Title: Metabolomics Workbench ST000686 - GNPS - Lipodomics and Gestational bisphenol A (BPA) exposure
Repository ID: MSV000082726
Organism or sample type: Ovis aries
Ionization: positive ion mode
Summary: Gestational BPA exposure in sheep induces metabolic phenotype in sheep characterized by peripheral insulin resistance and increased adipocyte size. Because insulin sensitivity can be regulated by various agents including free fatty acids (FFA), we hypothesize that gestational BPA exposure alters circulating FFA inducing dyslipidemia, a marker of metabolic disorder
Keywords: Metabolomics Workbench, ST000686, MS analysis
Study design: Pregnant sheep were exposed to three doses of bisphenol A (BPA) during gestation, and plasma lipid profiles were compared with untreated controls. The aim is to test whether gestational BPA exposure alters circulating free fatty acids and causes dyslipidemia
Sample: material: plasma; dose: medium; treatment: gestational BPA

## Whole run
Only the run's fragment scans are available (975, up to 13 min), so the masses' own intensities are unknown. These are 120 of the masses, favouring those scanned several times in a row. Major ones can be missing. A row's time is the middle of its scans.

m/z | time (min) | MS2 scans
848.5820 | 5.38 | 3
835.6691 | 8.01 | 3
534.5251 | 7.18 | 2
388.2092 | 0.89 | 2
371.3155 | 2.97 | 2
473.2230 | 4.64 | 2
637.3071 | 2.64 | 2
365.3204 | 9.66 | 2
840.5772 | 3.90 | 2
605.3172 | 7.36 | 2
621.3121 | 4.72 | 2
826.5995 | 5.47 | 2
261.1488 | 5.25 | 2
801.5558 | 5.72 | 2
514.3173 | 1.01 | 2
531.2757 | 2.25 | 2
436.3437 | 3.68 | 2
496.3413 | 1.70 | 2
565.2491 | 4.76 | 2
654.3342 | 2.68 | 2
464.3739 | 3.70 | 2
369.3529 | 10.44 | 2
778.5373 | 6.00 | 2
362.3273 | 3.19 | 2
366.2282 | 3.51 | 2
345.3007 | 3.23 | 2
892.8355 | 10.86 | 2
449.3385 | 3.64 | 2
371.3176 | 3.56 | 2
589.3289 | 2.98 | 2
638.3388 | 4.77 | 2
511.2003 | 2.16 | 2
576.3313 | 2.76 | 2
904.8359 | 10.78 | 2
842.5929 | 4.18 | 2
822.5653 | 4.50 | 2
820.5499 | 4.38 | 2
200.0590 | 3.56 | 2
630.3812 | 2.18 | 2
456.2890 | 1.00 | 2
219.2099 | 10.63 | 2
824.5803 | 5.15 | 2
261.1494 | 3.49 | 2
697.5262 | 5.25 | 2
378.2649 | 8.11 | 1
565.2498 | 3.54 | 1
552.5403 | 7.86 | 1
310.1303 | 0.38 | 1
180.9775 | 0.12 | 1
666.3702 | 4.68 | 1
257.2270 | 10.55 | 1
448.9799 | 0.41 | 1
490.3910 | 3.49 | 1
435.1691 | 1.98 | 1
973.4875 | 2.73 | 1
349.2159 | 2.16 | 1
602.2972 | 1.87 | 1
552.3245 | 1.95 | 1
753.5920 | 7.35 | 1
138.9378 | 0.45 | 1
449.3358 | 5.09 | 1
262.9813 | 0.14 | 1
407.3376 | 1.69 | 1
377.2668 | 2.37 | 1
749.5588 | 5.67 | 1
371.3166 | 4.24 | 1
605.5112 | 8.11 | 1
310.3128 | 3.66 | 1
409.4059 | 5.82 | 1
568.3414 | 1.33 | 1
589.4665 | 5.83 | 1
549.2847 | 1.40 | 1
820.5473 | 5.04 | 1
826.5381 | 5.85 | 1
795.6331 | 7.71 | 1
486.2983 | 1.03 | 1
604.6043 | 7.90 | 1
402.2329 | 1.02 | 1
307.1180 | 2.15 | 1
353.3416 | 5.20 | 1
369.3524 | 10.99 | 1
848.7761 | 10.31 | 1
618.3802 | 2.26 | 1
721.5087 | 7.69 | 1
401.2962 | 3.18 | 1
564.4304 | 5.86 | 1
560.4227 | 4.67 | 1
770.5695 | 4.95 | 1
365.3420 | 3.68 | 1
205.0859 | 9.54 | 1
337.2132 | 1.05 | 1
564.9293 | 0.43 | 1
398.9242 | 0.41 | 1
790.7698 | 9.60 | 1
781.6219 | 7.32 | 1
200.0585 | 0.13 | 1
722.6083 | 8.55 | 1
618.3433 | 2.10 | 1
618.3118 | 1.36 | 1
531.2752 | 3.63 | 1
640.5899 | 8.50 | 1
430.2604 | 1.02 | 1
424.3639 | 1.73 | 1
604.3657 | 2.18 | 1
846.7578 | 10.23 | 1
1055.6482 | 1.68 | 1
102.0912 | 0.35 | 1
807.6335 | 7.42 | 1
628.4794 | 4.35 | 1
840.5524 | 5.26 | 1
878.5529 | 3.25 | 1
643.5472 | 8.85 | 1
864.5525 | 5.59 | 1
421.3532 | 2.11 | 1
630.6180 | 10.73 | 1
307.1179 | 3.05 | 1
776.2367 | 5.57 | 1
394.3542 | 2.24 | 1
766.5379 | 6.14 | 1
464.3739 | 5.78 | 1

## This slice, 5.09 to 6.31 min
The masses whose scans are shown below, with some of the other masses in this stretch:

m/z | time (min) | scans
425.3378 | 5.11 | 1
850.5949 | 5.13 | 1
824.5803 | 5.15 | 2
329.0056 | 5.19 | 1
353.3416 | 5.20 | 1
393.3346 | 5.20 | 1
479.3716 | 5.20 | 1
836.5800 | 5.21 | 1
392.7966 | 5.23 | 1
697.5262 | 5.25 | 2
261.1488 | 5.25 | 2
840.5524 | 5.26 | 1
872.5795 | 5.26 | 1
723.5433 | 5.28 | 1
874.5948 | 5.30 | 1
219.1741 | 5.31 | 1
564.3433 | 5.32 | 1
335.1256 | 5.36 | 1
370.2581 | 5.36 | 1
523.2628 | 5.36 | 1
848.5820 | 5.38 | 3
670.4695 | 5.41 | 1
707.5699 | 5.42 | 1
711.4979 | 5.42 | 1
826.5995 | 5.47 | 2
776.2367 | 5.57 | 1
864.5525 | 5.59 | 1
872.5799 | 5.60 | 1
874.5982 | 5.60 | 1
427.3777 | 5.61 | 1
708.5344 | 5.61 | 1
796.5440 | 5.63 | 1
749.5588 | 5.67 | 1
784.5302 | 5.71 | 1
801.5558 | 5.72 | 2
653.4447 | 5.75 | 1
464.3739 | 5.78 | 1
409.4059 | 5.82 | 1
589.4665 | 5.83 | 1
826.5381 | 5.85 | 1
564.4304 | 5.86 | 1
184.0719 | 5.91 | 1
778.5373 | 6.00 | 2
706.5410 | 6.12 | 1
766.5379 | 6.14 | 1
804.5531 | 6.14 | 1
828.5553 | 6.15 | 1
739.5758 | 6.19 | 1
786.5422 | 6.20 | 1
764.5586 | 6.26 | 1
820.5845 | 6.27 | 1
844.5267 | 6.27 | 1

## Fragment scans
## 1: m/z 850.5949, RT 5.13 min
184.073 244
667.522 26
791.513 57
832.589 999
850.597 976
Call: Probably PC 40:6;O, C48H84NO9P, as [M+H]+. (p = 0.86).
Peak assignments:
- 184.073 C5H15NO4P+
- 832.589 C48H83NO8P+ (loss of H2O)
- 850.597 C48H85NO9P+ precursor

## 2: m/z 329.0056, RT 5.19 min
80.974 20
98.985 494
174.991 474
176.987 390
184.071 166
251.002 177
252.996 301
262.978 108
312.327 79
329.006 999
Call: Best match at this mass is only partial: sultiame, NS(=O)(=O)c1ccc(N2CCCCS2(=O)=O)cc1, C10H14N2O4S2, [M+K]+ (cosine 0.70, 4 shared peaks). No confident formula.

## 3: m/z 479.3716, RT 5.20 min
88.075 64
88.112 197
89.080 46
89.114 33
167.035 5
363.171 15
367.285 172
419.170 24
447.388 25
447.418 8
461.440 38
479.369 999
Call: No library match. No confident formula. Small ions: 88.112 C5H14N+, 88.075 C4H10NO+.

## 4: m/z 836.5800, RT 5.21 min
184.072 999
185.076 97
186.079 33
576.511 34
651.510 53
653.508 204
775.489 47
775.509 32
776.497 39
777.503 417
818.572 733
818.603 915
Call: Ion formula probably C47H83NO9P+.
Peak assignments:
- 184.072 C5H15NO4P+
- 777.503 C44H74O9P+ (loss of C3H9N)
- 818.572 C47H81NO8P+ (loss of H2O)

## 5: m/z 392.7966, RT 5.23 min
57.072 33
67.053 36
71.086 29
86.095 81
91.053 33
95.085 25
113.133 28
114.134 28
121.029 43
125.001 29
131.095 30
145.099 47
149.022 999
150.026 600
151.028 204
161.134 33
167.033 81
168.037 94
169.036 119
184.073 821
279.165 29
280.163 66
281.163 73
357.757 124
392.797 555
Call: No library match. No confident formula. Mass differences fit H2O + NH3 to 357.757. Small ions: 86.095 C5H12N+.

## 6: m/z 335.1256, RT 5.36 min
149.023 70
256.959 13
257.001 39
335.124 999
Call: [M+Na]+ of C19H20O4; probably Benzyl butyl phthalate, CCCCOC(=O)c1ccccc1C(=O)OCc1ccccc1 or a near isomer. (p = 0.80). Class: Benzene and substituted derivatives. Another ion of the same compound would help confirm this.
Peak assignments:
- 149.023 C8H5O3+ (loss of C11H15NaO)
- 335.124 C19H20NaO4+ precursor

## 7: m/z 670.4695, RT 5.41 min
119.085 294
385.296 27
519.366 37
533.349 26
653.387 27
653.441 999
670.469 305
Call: Ion C40H64NO7+, likely [M+NH4]+ of C40H60O7; structure open. (p = 0.79).
Peak assignments:
- 119.085 C9H11+
- 653.441 C40H61O7+ (loss of NH3)
- 670.469 C40H64NO7+ precursor

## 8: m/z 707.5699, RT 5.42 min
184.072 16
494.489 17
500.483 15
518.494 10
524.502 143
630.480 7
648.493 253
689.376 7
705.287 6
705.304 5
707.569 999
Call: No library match. Formula candidates: C38H80N2O7P+, score 0.08. Mass differences fit C3H9N to 648.493.

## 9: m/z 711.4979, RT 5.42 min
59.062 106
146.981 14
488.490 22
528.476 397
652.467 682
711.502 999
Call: Ion formula probably C42H67N2O7+. Another ion of the same compound would help confirm this. (p = 0.76).
Peak assignments:
- 59.062 C2H7N2+
- 528.476 C35H62NO2+ (loss of C7H5NO5)

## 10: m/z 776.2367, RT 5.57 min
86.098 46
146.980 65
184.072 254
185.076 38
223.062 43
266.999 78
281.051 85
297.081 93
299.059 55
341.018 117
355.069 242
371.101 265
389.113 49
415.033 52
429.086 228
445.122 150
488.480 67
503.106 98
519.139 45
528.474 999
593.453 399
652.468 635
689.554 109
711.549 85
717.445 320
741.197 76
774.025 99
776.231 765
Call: Reads as siloxane background ion. A better scan would help confirm this. (p = 0.93)

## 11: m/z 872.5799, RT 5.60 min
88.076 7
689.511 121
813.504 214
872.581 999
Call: Probably PC 40:6;O, C48H84NO9P, as [M+Na]+. (p = 0.81).
Peak assignments:
- 813.504 C45H75NaO9P+ (loss of C3H9N)
- 872.581 C48H84NNaO9P+ precursor

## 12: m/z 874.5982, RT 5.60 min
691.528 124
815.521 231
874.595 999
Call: Probably PC 40:5;O, C48H86NO9P, as [M+Na]+. (p = 0.87).
Peak assignments:
- 815.521 C45H77NaO9P+ (loss of C3H9N)
- 874.595 C48H86NNaO9P+ precursor

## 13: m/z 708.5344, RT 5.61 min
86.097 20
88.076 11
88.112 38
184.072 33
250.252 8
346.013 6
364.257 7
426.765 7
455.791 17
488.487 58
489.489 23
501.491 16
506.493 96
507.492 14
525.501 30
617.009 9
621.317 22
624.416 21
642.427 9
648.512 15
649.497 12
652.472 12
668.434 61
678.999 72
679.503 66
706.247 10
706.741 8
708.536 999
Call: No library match. No confident formula. Mass differences fit C4H8 to 652.472, C2H4O2 to 648.512. Small ions: 88.112 C5H14N+, 88.076 C4H10NO+, 86.097 C5H12N+.

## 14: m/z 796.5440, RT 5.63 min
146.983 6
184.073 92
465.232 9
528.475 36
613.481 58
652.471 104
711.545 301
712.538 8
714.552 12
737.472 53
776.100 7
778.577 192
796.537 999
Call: Ion formula probably C42H80NNaO9P+. A better scan would help confirm this.

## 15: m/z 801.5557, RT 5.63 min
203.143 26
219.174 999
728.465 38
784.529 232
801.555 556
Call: Tentatively Irganox 3114, CC(C)(C)c1cc(Cn2c(=O)n(Cc3cc(C(C)(C)C)c(O)c(C(C)(C)C)c3)c(=O)n(Cc3cc(C(C)(C)C)c(O)c(C(C)(C)C)c3)c2=O)cc(C(C)(C)C)c1O (C48H69N3O6, [M+NH4]+). (p = 0.65). Class: Benzene and substituted derivatives.
Candidates for C48H69N3O6 [M+NH4]+, with the chance of each:
- Irganox 3114, CC(C)(C)c1cc(Cn2c(=O)n(Cc3cc(C(C)(C)C)c(O)c(C(C)(C)C)c3)c(=O)n(Cc3cc(C(C)(C)C)c(O)c(C(C)(C)C)c3)c2=O)cc(C(C)(C)C)c1O (0.65)
- none of these (0.35)
Peak assignments:
- 219.174 C15H23O+
- 784.529 C48H70N3O6+ (loss of NH3)
- 801.555 C48H73N4O6+ precursor

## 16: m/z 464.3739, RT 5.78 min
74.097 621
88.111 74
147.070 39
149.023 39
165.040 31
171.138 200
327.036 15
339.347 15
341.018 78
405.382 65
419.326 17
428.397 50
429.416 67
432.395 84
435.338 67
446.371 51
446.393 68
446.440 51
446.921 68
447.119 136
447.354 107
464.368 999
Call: Ion formula probably C28H50NO4+. (p = 0.55).
Candidates for C28H49NO4 [M+H]+, with the chance of each:
- CCCCNC(=O)CCC(C)C1CCC2C3C(O)CC4CC(O)CCC4(C)C3CC(O)C12C (0.13)
- none of these (0.87)
Peak assignments:
- 74.097 C4H12N+
- 88.111 C5H14N+
- 149.023 C8H5O3+
- 171.138 C10H19O2+
- 464.368 C28H50NO4+ precursor

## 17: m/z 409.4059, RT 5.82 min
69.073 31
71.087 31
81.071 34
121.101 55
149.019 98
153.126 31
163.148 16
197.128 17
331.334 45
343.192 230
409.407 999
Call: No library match. No confident formula. Small ions: 163.148 C12H19+, 71.087 C5H11+.

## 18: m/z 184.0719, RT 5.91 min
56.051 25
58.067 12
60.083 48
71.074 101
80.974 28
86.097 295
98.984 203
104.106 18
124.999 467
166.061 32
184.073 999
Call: Tentatively Phosphocholine, C[N+](C)(C)CCOP(=O)([O-])O (C5H15NO4P, [M]+). (p = 0.53).
Candidates for C5H14NO4P [M]+, with the chance of each:
- Phosphocholine, C[N+](C)(C)CCOP(=O)([O-])O (0.53)
- none of these (0.47)
Peak assignments:
- 80.974 H2O3P+ (loss of C5H13NO)
- 86.097 C5H12N+ (loss of H3PO4)
- 98.984 H4O4P+ (loss of C5H11N)
- 124.999 C2H6O4P+ (loss of C3H9N)
- 184.073 C5H15NO4P+ precursor

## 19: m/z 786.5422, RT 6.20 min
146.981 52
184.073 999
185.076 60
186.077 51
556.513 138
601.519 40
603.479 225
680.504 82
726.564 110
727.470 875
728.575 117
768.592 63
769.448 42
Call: Ion formula probably C44H78NNaO7P+. Another ion of the same compound would help confirm this. (p = 0.70).
Peak assignments:
- 146.981 C2H5NaO4P+
- 603.479 C41H63O3+
- 727.470 C41H69NaO7P+ (loss of C3H9N)

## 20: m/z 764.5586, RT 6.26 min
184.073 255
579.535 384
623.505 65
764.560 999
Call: ether phosphatidylcholine; PC O-36:6; C44H78NO7P; [M+H]+.
Peak assignments:
- 184.073 C5H15NO4P+
- 579.535 C37H71O4+ (loss of C7H8NO3P)
- 764.560 C44H79NO7P+ precursor

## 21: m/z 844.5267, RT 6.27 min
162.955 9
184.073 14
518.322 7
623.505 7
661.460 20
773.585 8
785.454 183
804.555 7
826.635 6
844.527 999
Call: A weak lead: PC 38:6, C46H80NO8P, [M+K]+. Another ion of the same compound would help confirm this. (p = 0.50).
Peak assignments:
- 162.955 C2H5KO4P+
- 785.454 C43H71KO8P+ (loss of C3H9N)
- 844.527 C46H80KNO8P+ precursor

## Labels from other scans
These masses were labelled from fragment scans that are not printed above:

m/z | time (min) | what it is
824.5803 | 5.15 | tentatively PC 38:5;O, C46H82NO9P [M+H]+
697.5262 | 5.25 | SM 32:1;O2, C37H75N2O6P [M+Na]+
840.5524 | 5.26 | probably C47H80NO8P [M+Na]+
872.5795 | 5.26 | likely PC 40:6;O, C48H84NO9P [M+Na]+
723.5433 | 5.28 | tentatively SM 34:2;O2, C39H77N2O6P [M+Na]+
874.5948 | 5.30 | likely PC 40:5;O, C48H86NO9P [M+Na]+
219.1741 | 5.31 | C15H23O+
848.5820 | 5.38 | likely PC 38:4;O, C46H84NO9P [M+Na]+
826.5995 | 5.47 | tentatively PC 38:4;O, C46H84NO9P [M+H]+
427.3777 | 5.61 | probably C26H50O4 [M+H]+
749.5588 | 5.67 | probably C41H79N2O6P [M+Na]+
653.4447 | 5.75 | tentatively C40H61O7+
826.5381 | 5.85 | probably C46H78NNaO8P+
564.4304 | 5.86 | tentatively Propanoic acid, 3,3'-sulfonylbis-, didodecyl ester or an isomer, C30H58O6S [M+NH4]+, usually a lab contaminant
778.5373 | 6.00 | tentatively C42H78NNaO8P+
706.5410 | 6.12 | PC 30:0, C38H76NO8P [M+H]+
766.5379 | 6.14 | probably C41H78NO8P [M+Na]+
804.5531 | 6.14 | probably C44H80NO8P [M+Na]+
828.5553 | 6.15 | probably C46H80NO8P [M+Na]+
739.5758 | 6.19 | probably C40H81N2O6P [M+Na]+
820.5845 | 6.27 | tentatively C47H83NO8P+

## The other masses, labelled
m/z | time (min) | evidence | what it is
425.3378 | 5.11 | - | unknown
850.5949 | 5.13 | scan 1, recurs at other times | likely PC 40:6;O, C48H84NO9P [M+H]+ (perhaps background, or a peak's tail)
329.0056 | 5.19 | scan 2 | unknown
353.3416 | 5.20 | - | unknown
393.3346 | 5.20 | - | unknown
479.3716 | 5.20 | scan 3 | unknown
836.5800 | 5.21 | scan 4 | tentatively C47H83NO9P+
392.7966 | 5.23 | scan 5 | unknown
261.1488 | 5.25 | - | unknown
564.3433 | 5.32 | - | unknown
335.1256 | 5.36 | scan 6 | likely Benzyl butyl phthalate or an isomer, C19H20O4 [M+Na]+, usually a lab contaminant
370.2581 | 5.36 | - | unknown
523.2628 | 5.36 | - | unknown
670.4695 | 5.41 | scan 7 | probably C40H60O7 [M+NH4]+
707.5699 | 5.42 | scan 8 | unknown
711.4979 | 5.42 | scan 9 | tentatively C42H67N2O7+
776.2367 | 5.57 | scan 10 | probably a siloxane background ion
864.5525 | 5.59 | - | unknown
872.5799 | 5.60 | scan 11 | likely PC 40:6;O, C48H84NO9P [M+Na]+
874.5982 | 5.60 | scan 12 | likely PC 40:5;O, C48H86NO9P [M+Na]+
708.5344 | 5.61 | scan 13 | unknown
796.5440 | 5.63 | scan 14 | tentatively C42H80NNaO9P+
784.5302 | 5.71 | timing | probably [M+H]+ of the molecule that gives 801.5558 (tentatively Irganox 3114), usually a lab contaminant
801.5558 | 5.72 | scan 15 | tentatively Irganox 3114, C48H69N3O6 [M+NH4]+, usually a lab contaminant
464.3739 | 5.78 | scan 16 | tentatively C28H50NO4+
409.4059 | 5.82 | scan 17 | unknown
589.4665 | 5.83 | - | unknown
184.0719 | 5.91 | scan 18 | tentatively Phosphocholine, C5H15NO4P [M]+
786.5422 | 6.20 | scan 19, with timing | probably [M+Na]+ of the molecule that gives 764.5586 (PC O-36:6)
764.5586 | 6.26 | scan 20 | PC O-36:6, C44H78NO7P [M+H]+
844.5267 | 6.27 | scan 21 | tentatively PC 38:6, C46H80NO8P [M+K]+

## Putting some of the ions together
- At 5.72 min, 2 masses probably come from one molecule, tentatively Irganox 3114 (C48H69N3O6), usually a lab contaminant: 801.5558 [M+NH4]+ and 784.5302 [M+H]+.
- At 6.26 min, 2 masses probably come from one molecule, PC O-36:6 (C44H78NO7P): 764.5586 [M+H]+ and 786.5422 [M+Na]+.